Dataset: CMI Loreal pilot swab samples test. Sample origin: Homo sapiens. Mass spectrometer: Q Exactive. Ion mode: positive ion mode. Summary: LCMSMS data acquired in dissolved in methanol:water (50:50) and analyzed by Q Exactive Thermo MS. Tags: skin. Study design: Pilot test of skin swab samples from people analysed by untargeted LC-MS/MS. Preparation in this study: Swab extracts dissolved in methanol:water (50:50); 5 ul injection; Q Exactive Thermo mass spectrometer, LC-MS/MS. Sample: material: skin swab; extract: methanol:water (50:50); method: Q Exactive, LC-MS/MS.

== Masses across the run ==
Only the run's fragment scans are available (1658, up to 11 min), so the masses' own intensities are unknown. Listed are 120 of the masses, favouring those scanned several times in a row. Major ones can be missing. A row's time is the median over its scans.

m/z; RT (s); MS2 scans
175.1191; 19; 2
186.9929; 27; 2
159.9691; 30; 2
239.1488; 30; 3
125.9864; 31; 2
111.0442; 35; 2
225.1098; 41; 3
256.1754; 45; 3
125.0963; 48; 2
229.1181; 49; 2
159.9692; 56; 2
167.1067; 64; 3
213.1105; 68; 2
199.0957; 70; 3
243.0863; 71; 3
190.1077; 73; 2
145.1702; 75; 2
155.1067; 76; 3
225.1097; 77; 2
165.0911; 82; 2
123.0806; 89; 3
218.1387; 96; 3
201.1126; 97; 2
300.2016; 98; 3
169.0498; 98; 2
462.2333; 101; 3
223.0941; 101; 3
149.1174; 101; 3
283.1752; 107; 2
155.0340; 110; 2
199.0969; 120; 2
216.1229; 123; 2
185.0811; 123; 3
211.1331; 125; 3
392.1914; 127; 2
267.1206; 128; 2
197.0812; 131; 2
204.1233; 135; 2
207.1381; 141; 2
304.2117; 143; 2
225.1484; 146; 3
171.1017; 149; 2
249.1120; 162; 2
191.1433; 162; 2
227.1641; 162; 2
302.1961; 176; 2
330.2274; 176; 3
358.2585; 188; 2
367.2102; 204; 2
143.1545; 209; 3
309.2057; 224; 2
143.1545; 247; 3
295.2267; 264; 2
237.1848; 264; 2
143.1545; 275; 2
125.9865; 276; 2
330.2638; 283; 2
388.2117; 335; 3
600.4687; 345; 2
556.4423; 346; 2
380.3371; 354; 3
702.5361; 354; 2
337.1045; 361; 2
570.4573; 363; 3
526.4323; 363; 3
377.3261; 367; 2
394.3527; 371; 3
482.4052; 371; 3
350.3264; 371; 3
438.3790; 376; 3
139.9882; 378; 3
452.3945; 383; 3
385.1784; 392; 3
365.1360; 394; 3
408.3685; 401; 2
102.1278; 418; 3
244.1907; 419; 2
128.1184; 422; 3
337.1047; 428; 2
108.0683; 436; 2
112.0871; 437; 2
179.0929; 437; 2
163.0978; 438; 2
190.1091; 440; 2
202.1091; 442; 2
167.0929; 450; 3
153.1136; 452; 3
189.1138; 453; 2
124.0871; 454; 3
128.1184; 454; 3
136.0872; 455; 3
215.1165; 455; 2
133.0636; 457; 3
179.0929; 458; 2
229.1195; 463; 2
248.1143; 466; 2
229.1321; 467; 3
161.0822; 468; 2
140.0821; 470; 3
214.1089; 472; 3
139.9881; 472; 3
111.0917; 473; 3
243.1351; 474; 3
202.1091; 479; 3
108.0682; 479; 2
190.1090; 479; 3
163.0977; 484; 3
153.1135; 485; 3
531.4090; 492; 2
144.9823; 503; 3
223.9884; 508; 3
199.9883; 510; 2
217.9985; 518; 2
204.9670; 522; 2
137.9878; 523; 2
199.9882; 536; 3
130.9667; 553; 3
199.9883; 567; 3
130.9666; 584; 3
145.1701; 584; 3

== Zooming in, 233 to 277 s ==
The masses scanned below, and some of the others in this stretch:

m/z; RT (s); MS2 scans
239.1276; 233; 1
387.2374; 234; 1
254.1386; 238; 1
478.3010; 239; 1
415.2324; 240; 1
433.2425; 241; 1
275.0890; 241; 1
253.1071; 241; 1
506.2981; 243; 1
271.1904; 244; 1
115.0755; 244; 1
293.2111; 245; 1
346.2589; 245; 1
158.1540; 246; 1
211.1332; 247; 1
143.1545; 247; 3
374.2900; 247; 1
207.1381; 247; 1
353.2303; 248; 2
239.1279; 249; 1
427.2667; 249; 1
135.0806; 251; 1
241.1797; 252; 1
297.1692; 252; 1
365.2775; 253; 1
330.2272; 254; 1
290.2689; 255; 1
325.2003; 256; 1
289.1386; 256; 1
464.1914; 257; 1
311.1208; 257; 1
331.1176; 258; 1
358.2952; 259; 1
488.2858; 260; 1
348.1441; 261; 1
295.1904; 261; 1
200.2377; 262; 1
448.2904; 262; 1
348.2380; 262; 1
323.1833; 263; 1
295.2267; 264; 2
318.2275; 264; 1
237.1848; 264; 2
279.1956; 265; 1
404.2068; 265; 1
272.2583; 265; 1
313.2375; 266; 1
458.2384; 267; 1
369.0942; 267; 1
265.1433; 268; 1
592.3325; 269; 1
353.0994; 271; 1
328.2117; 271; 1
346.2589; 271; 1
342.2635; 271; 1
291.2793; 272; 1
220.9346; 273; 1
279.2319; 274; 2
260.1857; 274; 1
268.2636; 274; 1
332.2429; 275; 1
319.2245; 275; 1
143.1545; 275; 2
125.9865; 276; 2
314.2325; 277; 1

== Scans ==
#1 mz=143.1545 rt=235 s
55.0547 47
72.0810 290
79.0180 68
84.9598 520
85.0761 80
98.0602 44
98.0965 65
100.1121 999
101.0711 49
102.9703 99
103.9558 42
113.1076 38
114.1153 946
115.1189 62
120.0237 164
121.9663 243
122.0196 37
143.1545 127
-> C8H19N2+; most likely C8H18N2 as [M+H]+. No structure assigned.
Annotated peaks: 55.0547: C4H7+ (loss of C4H12N2); 72.0810: C4H10N+ (loss of C4H9N); 85.0761: C4H9N2+ (loss of C4H10); 98.0965: C6H12N+ (loss of C2H7N); 100.1121: C6H14N+ (loss of C2H5N); 143.1545: C8H19N2+ precursor

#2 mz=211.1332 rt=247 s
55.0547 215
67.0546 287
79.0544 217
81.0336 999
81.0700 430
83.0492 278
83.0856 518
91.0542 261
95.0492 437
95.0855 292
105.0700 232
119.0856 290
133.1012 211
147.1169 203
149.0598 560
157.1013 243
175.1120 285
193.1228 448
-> Composition C12H19O3+; not identified further.
Annotated peaks: 55.0547: C4H7+ (loss of C8H12O3); 67.0546: C5H7+ (loss of C7H12O3); 79.0544: C6H7+ (loss of C6H12O3); 81.0336: C5H5O+ (loss of C7H14O2); 81.0700: C6H9+ (loss of C6H10O3); 83.0492: C5H7O+ (loss of C7H12O2); 83.0856: C6H11+ (loss of C6H8O3); 91.0542: C7H7+ (loss of C5H12O3); 95.0492: C6H7O+ (loss of C6H12O2); 95.0855: C7H11+ (loss of C5H8O3); 105.0700: C8H9+ (loss of C4H10O3); 119.0856: C9H11+ (loss of C3H8O3); 133.1012: C10H13+ (loss of C2H6O3); 147.1169: C11H15+ (loss of CH2O2 + H2O); 149.0598: C9H9O2+; 157.1013: C12H13+ (loss of 3 H2O); 175.1120: C12H15O+ (loss of 2 H2O); 193.1228: C12H17O2+ (loss of H2O)

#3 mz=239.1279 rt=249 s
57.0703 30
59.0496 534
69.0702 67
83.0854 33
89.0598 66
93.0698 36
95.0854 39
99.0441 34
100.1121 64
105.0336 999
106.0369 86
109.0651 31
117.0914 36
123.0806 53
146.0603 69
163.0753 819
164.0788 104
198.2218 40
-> C13H19O4+; most likely C13H18O4 as [M+H]+. No structure assigned.
Candidates for C13H18O4 [M+H]+, with the chance of each: 2-[2-(2-methoxyethoxy)ethoxy]-1-phenylethanone, COCCOCCOCC(=O)c1ccccc1: 14%; 1-(2-hydroxypropoxy)propan-2-yl benzoate, CC(O)COCC(C)OC(=O)c1ccccc1: 9%; not listed: 77%
Annotated peaks: 59.0496: C3H7O+ (loss of C10H12O3); 69.0702: C5H9+ (loss of C8H10O4); 89.0598: C4H9O2+ (loss of C9H10O2); 105.0336: C7H5O+ (loss of C6H14O3); 123.0806: C8H11O+ (loss of C5H8O3); 163.0753: C10H11O2+ (loss of C3H8O2)

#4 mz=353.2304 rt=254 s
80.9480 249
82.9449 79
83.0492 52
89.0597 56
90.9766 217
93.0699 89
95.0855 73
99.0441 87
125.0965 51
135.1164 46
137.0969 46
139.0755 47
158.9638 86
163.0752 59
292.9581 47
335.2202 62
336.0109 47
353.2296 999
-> Precursor loses H2O to 335.2202. Small ions: 139.0755 C8H11O2+, 125.0965 C8H13O+, 99.0441 C5H7O2+, 95.0855 C7H11+, 93.0699 C7H9+, 89.0597 C4H9O2+, 83.0492 C5H7O+.

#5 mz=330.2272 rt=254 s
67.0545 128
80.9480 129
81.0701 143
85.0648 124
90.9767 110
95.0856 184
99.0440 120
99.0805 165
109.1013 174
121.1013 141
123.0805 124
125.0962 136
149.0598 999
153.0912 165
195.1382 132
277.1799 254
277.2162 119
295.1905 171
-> Tentative composition C17H32NO5+.
Annotated peaks: 67.0545: C5H7+; 81.0701: C6H9+; 85.0648: C5H9O+; 95.0856: C7H11+; 99.0440: C5H7O2+; 99.0805: C6H11O+; 109.1013: C8H13+; 121.1013: C9H13+; 123.0805: C8H11O+; 125.0962: C8H13O+; 149.0598: C9H9O2+; 153.0912: C9H13O2+ (loss of C8H19NO3); 195.1382: C12H19O2+ (loss of C5H13NO3); 277.1799: C17H25O3+ (loss of 2 H2O + NH3); 295.1905: C17H27O4+ (loss of H2O + NH3)

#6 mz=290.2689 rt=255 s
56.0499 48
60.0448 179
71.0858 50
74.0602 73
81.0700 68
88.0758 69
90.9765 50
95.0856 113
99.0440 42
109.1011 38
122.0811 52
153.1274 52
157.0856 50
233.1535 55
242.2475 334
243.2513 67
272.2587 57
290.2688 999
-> Composition C16H36NO3+; not identified further.
Annotated peaks: 56.0499: C3H6N+; 60.0448: C2H6NO+; 71.0858: C5H11+; 74.0602: C3H8NO+; 81.0700: C6H9+; 88.0758: C4H10NO+; 95.0856: C7H11+; 99.0440: C5H7O2+; 109.1011: C8H13+; 122.0811: C4H12NO3+ (loss of C12H24); 153.1274: C10H17O+; 242.2475: C15H32NO+ (loss of CH4O2); 272.2587: C16H34NO2+ (loss of H2O); 290.2688: C16H36NO3+ precursor

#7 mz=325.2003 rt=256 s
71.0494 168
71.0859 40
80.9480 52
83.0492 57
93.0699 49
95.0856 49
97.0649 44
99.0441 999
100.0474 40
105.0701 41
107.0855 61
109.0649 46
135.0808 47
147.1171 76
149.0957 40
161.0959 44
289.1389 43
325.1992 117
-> Tentative composition C18H29O5+. This ion alone may not settle the call.
Annotated peaks: 71.0494: C4H7O+; 83.0492: C5H7O+; 93.0699: C7H9+; 95.0856: C7H11+; 97.0649: C6H9O+; 99.0441: C5H7O2+; 105.0701: C8H9+; 107.0855: C8H11+; 109.0649: C7H9O+; 135.0808: C9H11O+ (loss of C9H18O4); 147.1171: C11H15+ (loss of C7H14O5); 149.0957: C10H13O+ (loss of C8H16O4); 161.0959: C11H13O+ (loss of C7H16O4); 325.1992: C18H29O5+ precursor

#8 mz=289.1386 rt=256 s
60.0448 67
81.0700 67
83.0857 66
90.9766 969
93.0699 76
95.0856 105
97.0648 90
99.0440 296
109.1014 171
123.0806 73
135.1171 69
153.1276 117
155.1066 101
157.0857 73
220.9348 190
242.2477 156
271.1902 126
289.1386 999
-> Small ions: 157.0857 C8H13O3+, 155.1066 C9H15O2+, 135.1171 C10H15+, 123.0806 C8H11O+, 109.1014 C8H13+, 99.0440 C5H7O2+, 97.0648 C6H9O+, 95.0856 C7H11+, 93.0699 C7H9+, 83.0857 C6H11+, 81.0700 C6H9+, 60.0448 C2H6NO+.

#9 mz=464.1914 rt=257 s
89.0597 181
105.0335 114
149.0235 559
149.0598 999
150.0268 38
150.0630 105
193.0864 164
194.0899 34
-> C23H30NO9+; most likely C23H26O9 as [M+NH4]+. No structure assigned. Likely class: Benzene and substituted derivatives.
Candidates for C23H26O9 [M+NH4]+, with the chance of each: O=C(OCCOCCOC(=O)c1ccccc1C(=O)OCCOCCO)c1ccccc1 (in silico): 23%; not listed: 77%
Annotated peaks: 89.0597: C4H9O2+; 105.0335: C7H5O+; 149.0235: C8H5O3+; 149.0598: C9H9O2+; 193.0864: C11H13O3+

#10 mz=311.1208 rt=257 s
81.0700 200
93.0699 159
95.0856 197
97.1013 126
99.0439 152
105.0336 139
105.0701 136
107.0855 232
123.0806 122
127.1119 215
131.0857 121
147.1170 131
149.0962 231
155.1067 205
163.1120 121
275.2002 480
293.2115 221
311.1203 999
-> Small ions: 155.1067 C9H15O2+, 147.1170 C11H15+, 131.0857 C10H11+, 127.1119 C8H15O+, 123.0806 C8H11O+, 107.0855 C8H11+, 105.0701 C8H9+, 99.0439 C5H7O2+, 97.1013 C7H13+, 95.0856 C7H11+, 93.0699 C7H9+, 81.0700 C6H9+.

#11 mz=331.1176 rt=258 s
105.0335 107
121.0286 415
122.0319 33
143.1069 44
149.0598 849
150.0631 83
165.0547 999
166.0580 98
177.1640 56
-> C18H19O6+; most likely C18H18O6 as [M+H]+. No structure assigned. Likely class: Benzene and substituted derivatives.
Candidates for C18H18O6 [M+H]+, with the chance of each: O=C(OCCOCCOC(=O)c1ccc(O)cc1)c1ccccc1 (in silico): 15%; O=C(OCCOCCOC(=O)c1ccccc1O)c1ccccc1 (in silico): 3%; not listed: 82%
Annotated peaks: 105.0335: C7H5O+; 121.0286: C7H5O2+; 149.0598: C9H9O2+ (loss of C9H10O4); 165.0547: C9H9O3+ (loss of C9H10O3)

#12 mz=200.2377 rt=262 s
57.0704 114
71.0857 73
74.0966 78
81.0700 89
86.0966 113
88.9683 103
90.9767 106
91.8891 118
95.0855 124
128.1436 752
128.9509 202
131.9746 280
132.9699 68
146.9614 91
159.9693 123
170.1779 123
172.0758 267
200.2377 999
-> Composition C13H30N+; not identified further.

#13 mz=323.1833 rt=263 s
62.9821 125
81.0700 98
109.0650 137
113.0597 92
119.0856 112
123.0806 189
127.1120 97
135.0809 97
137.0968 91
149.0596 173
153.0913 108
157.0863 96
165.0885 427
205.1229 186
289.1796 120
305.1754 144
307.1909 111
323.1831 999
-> C16H28NaO5+; most likely C16H28O5 as [M+Na]+. No structure assigned. This ion alone may not settle the call.
Annotated peaks: 81.0700: C6H9+; 109.0650: C7H9O+; 113.0597: C6H9O2+; 119.0856: C9H11+; 123.0806: C8H11O+; 127.1120: C8H15O+ (loss of C8H13NaO4); 135.0809: C9H11O+; 137.0968: C9H13O+ (loss of C7H15NaO4); 149.0596: C9H9O2+; 153.0913: C9H13O2+ (loss of C7H15NaO3); 157.0863: C8H13O3+ (loss of C8H15NaO2); 165.0885: C8H14NaO2+ (loss of C8H14O3); 205.1229: C13H17O2+; 323.1831: C16H28NaO5+ precursor

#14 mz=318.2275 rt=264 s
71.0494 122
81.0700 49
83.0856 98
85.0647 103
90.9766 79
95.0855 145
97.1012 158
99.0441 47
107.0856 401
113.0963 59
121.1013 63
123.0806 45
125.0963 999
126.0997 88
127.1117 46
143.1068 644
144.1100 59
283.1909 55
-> Appears at about the same time as scan 13, and the two masses fit one molecule, C16H28O5, as [M+Na]+ there and [M+NH4]+ here. So this ion is probably C16H32NO5+.
Annotated peaks: 71.0494: C4H7O+; 81.0700: C6H9+; 83.0856: C6H11+; 85.0647: C5H9O+; 95.0855: C7H11+; 97.1012: C7H13+; 99.0441: C5H7O2+; 107.0856: C8H11+; 113.0963: C7H13O+; 121.1013: C9H13+; 123.0806: C8H11O+; 125.0963: C8H13O+ (loss of C8H19NO4); 127.1117: C8H15O+ (loss of C8H17NO4); 143.1068: C8H15O2+ (loss of C8H17NO3); 283.1909: C16H27O4+ (loss of H2O + NH3)

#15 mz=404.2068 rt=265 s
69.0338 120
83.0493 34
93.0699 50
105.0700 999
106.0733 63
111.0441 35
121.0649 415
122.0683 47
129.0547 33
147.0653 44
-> Composition C22H30NO6+; not identified further.
Annotated peaks: 69.0338: C4H5O+; 93.0699: C7H9+; 105.0700: C8H9+; 121.0649: C8H9O+; 147.0653: C6H11O4+

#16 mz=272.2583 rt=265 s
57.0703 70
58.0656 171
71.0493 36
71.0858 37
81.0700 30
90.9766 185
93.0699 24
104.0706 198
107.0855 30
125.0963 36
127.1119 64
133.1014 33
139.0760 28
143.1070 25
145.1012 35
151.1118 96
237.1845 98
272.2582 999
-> Composition C16H34NO2+; not identified further.
Annotated peaks: 57.0703: C4H9+; 58.0656: C3H8N+; 71.0493: C4H7O+; 71.0858: C5H11+; 81.0700: C6H9+; 93.0699: C7H9+; 104.0706: C4H10NO2+ (loss of C12H24); 107.0855: C8H11+; 125.0963: C8H13O+; 127.1119: C8H15O+ (loss of C8H19NO); 133.1014: C10H13+; 143.1070: C8H15O2+ (loss of C8H19N); 272.2582: C16H34NO2+ precursor

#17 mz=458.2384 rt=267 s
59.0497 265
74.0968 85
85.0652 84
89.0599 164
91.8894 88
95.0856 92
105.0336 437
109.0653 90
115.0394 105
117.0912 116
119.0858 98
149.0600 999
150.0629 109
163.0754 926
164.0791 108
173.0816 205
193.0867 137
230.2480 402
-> Composition C22H36NO9+; not identified further.
Annotated peaks: 59.0497: C3H7O+; 85.0652: C5H9O+; 89.0599: C4H9O2+; 95.0856: C7H11+; 105.0336: C7H5O+; 109.0653: C7H9O+; 115.0394: C5H7O3+; 117.0912: C6H13O2+; 119.0858: C9H11+; 149.0600: C9H9O2+; 163.0754: C10H11O2+; 173.0816: C8H13O4+; 193.0867: C11H13O3+; 230.2480: C14H32NO+

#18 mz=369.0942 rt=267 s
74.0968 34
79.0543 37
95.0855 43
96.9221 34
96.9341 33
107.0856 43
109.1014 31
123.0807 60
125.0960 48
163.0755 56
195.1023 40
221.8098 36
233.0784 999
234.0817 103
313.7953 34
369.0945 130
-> C18H18NaO7+; most likely C18H18O7 as [M+Na]+. No structure assigned.
Annotated peaks: 95.0855: C7H11+; 107.0856: C8H11+; 123.0807: C8H11O+; 125.0960: C8H13O+; 163.0755: C10H11O2+; 233.0784: C11H14NaO4+ (loss of C7H4O3); 369.0945: C18H18NaO7+ precursor

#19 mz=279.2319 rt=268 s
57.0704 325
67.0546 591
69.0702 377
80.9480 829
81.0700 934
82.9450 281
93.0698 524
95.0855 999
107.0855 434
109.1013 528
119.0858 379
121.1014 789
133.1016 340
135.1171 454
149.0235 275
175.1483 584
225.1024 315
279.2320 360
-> Composition C18H31O2+; not identified further.
Annotated peaks: 57.0704: C4H9+; 67.0546: C5H7+; 69.0702: C5H9+; 81.0700: C6H9+ (loss of C12H22O2); 93.0698: C7H9+ (loss of C11H22O2); 95.0855: C7H11+ (loss of C11H20O2); 107.0855: C8H11+ (loss of C10H20O2); 109.1013: C8H13+ (loss of C10H18O2); 119.0858: C9H11+ (loss of C9H20O2); 121.1014: C9H13+ (loss of C9H18O2); 133.1016: C10H13+ (loss of C8H18O2); 135.1171: C10H15+ (loss of C8H16O2); 175.1483: C13H19+ (loss of C5H12O2); 279.2320: C18H31O2+ precursor

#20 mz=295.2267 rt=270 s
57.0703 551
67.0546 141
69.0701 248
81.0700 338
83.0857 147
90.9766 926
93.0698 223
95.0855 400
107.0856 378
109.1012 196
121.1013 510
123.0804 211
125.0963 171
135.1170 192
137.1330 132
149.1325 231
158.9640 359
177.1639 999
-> Composition C18H31O3+; not identified further.
Annotated peaks: 57.0703: C4H9+; 67.0546: C5H7+; 69.0701: C5H9+; 81.0700: C6H9+; 83.0857: C6H11+; 93.0698: C7H9+; 95.0855: C7H11+; 107.0856: C8H11+ (loss of C10H20O3); 109.1012: C8H13+ (loss of C10H18O3); 121.1013: C9H13+ (loss of C9H18O3); 123.0804: C8H11O+ (loss of C10H20O2); 125.0963: C8H13O+ (loss of C10H18O2); 135.1170: C10H15+ (loss of C8H16O3); 137.1330: C10H17+ (loss of C8H14O3); 149.1325: C11H17+ (loss of C7H14O3); 177.1639: C13H21+ (loss of C5H10O3)

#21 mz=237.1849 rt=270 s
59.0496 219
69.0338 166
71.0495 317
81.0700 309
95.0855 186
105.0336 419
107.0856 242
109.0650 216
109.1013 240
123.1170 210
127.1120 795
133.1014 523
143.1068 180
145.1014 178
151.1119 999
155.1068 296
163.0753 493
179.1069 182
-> C15H25O2+; most likely C15H24O2 as [M+H]+. No structure assigned.
Annotated peaks: 59.0496: C3H7O+ (loss of C12H18O); 69.0338: C4H5O+ (loss of C11H20O); 71.0495: C4H7O+ (loss of C11H18O); 81.0700: C6H9+ (loss of C9H16O2); 95.0855: C7H11+ (loss of C8H14O2); 105.0336: C7H5O+; 107.0856: C8H11+ (loss of C7H14O2); 109.0650: C7H9O+ (loss of C8H16O); 109.1013: C8H13+ (loss of C7H12O2); 123.1170: C9H15+ (loss of C6H10O2); 127.1120: C8H15O+ (loss of C7H10O); 133.1014: C10H13+ (loss of C5H12O2); 143.1068: C8H15O2+ (loss of C7H10); 151.1119: C10H15O+ (loss of C5H10O); 155.1068: C9H15O2+ (loss of C6H10); 179.1069: C11H15O2+ (loss of C4H10)

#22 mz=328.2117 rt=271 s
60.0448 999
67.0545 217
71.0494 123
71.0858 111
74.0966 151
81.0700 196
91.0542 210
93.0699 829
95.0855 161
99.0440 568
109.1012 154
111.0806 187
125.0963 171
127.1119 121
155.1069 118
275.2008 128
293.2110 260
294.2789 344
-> Composition C17H30NO5+; not identified further.
Annotated peaks: 67.0545: C5H7+; 71.0494: C4H7O+; 71.0858: C5H11+; 81.0700: C6H9+; 91.0542: C7H7+; 93.0699: C7H9+; 95.0855: C7H11+; 99.0440: C5H7O2+; 109.1012: C8H13+; 111.0806: C7H11O+; 125.0963: C8H13O+; 127.1119: C8H15O+; 155.1069: C9H15O2+ (loss of C8H15NO3)

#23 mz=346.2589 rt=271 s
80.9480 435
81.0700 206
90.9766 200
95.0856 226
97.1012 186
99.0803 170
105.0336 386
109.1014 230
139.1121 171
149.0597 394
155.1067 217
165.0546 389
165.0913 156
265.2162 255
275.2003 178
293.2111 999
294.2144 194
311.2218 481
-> Tentative composition C18H36NO5+.
Candidates for C18H32O5 [M+NH4]+, with the chance of each: CCCCCC1CCCCCC(O)CC(O)C(O)C=CC(=O)O1: 18%; not listed: 82%
Annotated peaks: 81.0700: C6H9+; 95.0856: C7H11+; 97.1012: C7H13+; 99.0803: C6H11O+; 105.0336: C7H5O+; 109.1014: C8H13+; 139.1121: C9H15O+; 149.0597: C9H9O2+; 155.1067: C9H15O2+ (loss of C9H21NO3); 165.0546: C9H9O3+; 165.0913: C10H13O2+; 265.2162: C17H29O2+; 275.2003: C18H27O2+; 293.2111: C18H29O3+ (loss of 2 H2O + NH3); 311.2218: C18H31O4+ (loss of H2O + NH3)

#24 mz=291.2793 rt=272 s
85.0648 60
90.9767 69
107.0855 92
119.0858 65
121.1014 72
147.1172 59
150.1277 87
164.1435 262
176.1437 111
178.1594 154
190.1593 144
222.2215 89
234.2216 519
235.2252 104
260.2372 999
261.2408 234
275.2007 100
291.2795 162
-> C19H35N2+; most likely C19H34N2 as [M+H]+. No structure assigned.
Annotated peaks: 107.0855: C8H11+ (loss of C11H24N2); 119.0858: C9H11+ (loss of C10H24N2); 121.1014: C9H13+ (loss of C10H22N2); 147.1172: C11H15+ (loss of C8H20N2); 150.1277: C10H16N+ (loss of C9H19N); 164.1435: C11H18N+ (loss of C8H17N); 176.1437: C12H18N+ (loss of C7H17N); 178.1594: C12H20N+ (loss of C7H15N); 190.1593: C13H20N+ (loss of C6H15N); 222.2215: C15H28N+ (loss of C4H7N); 234.2216: C16H28N+ (loss of C3H7N); 260.2372: C18H30N+ (loss of CH5N); 291.2795: C19H35N2+ precursor

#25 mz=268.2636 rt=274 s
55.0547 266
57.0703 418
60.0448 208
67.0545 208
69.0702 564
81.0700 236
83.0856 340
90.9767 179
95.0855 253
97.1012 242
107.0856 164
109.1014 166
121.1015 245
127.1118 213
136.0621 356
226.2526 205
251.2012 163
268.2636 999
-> Composition C17H34NO+; not identified further.
Candidates for C17H33NO [M+H]+, with the chance of each: N-[(E)-pentadec-2-enyl]acetamide, CCCCCCCCCCCCC=CCNC(C)=O: 12%; not listed: 88%
Annotated peaks: 55.0547: C4H7+; 57.0703: C4H9+; 60.0448: C2H6NO+; 67.0545: C5H7+; 69.0702: C5H9+ (loss of C12H25NO); 81.0700: C6H9+ (loss of C11H25NO); 83.0856: C6H11+ (loss of C11H23NO); 95.0855: C7H11+ (loss of C10H23NO); 97.1012: C7H13+ (loss of C10H21NO); 107.0856: C8H11+; 109.1014: C8H13+ (loss of C9H21NO); 121.1015: C9H13+; 127.1118: C8H15O+ (loss of C9H19N); 226.2526: C15H32N+ (loss of C2H2O); 268.2636: C17H34NO+ precursor

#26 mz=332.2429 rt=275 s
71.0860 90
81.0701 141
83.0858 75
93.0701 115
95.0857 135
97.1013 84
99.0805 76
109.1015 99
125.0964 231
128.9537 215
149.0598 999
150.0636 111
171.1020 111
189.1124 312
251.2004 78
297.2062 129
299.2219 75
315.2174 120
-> Composition C17H34NO5+; not identified further.
Annotated peaks: 71.0860: C5H11+; 81.0701: C6H9+; 83.0858: C6H11+; 93.0701: C7H9+; 95.0857: C7H11+; 97.1013: C7H13+; 99.0805: C6H11O+; 109.1015: C8H13+; 125.0964: C8H13O+; 149.0598: C9H9O2+; 171.1020: C9H15O3+ (loss of C8H19NO2); 189.1124: C9H17O4+ (loss of C8H17NO); 251.2004: C16H27O2+; 297.2062: C17H29O4+ (loss of H2O + NH3); 315.2174: C17H31O5+ (loss of NH3)

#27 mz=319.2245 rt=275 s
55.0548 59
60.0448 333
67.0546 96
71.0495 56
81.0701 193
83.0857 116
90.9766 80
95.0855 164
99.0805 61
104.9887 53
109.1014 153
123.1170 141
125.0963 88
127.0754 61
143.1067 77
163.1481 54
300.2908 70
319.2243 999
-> Composition C18H32NaO3+; not identified further. This ion alone may not settle the call.
Annotated peaks: 55.0548: C4H7+; 67.0546: C5H7+; 71.0495: C4H7O+; 81.0701: C6H9+; 83.0857: C6H11+; 95.0855: C7H11+; 99.0805: C6H11O+; 109.1014: C8H13+; 123.1170: C9H15+ (loss of C9H17NaO3); 125.0963: C8H13O+ (loss of C10H19NaO2); 127.0754: C7H11O2+ (loss of C11H21NaO); 143.1067: C8H15O2+ (loss of C10H17NaO); 163.1481: C12H19+ (loss of C6H13NaO3); 319.2243: C18H32NaO3+ precursor

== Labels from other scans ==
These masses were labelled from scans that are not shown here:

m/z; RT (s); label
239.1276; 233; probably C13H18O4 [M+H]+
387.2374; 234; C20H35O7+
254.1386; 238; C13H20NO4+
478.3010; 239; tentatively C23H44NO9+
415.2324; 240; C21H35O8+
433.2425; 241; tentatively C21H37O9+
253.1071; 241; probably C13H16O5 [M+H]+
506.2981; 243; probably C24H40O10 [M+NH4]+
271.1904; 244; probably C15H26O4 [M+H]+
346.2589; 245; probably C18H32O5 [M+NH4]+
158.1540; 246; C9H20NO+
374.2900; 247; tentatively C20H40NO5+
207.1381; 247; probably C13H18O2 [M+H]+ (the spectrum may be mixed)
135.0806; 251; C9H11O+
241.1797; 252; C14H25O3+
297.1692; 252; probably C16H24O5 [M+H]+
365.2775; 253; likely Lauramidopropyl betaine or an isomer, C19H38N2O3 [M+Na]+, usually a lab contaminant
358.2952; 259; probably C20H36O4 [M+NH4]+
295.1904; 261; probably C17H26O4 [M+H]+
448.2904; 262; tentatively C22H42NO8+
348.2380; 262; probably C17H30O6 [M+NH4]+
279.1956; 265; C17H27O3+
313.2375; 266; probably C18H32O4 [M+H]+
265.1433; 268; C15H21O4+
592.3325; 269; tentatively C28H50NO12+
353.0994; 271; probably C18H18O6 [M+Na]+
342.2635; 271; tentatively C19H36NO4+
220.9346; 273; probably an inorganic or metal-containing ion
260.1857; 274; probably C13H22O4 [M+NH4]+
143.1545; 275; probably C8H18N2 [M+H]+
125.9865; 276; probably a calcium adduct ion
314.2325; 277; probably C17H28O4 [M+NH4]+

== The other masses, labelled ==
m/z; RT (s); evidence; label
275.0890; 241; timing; probably [M+Na]+ of the molecule that gives 253.1071 (C13H16O5)
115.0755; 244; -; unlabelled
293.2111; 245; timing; probably [M+H-2H2O]+ of the molecule that gives 346.2589 (C18H32O5)
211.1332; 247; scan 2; C12H19O3+
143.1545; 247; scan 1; probably C8H18N2 [M+H]+
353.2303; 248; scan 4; unlabelled
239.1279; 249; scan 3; probably C13H18O4 [M+H]+
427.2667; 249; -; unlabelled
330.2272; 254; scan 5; tentatively C17H32NO5+
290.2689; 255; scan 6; C16H36NO3+
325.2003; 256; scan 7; tentatively C18H29O5+
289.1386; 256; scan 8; unlabelled
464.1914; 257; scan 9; probably C23H26O9 [M+NH4]+
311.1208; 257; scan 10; unlabelled
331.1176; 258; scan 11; probably C18H18O6 [M+H]+
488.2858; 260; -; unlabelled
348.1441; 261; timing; probably [M+NH4]+ of the molecule that gives 331.1176 (C18H18O6)
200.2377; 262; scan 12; probably C13H30N+
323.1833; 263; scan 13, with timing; probably [M+Na]+ of the molecule that gives 318.2275 (C16H28O5)
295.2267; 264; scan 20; C18H31O3+
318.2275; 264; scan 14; probably C16H28O5 [M+NH4]+
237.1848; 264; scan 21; probably C15H24O2 [M+H]+
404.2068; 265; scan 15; C22H30NO6+
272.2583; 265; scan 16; C16H34NO2+
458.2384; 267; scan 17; C22H36NO9+
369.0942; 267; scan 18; probably C18H18O7 [M+Na]+
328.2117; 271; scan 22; C17H30NO5+
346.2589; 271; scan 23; tentatively C18H36NO5+
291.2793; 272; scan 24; probably C19H34N2 [M+H]+
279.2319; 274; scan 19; C18H31O2+
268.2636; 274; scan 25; C17H34NO+
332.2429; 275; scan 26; C17H34NO5+
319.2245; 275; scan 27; probably C18H32NaO3+

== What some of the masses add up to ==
- At 241 s, 2 masses probably come from one molecule, C13H16O5: 253.1071 [M+H]+ and 275.0890 [M+Na]+.
- At 245 s, 2 masses probably come from one molecule, C18H32O5: 346.2589 [M+NH4]+ and 293.2111 [M+H-2H2O]+.
- At 258 s, 2 masses probably come from one molecule, C18H18O6: 331.1176 [M+H]+ and 348.1441 [M+NH4]+.
- At 264 s, 2 masses probably come from one molecule, C16H28O5: 318.2275 [M+NH4]+ and 323.1833 [M+Na]+.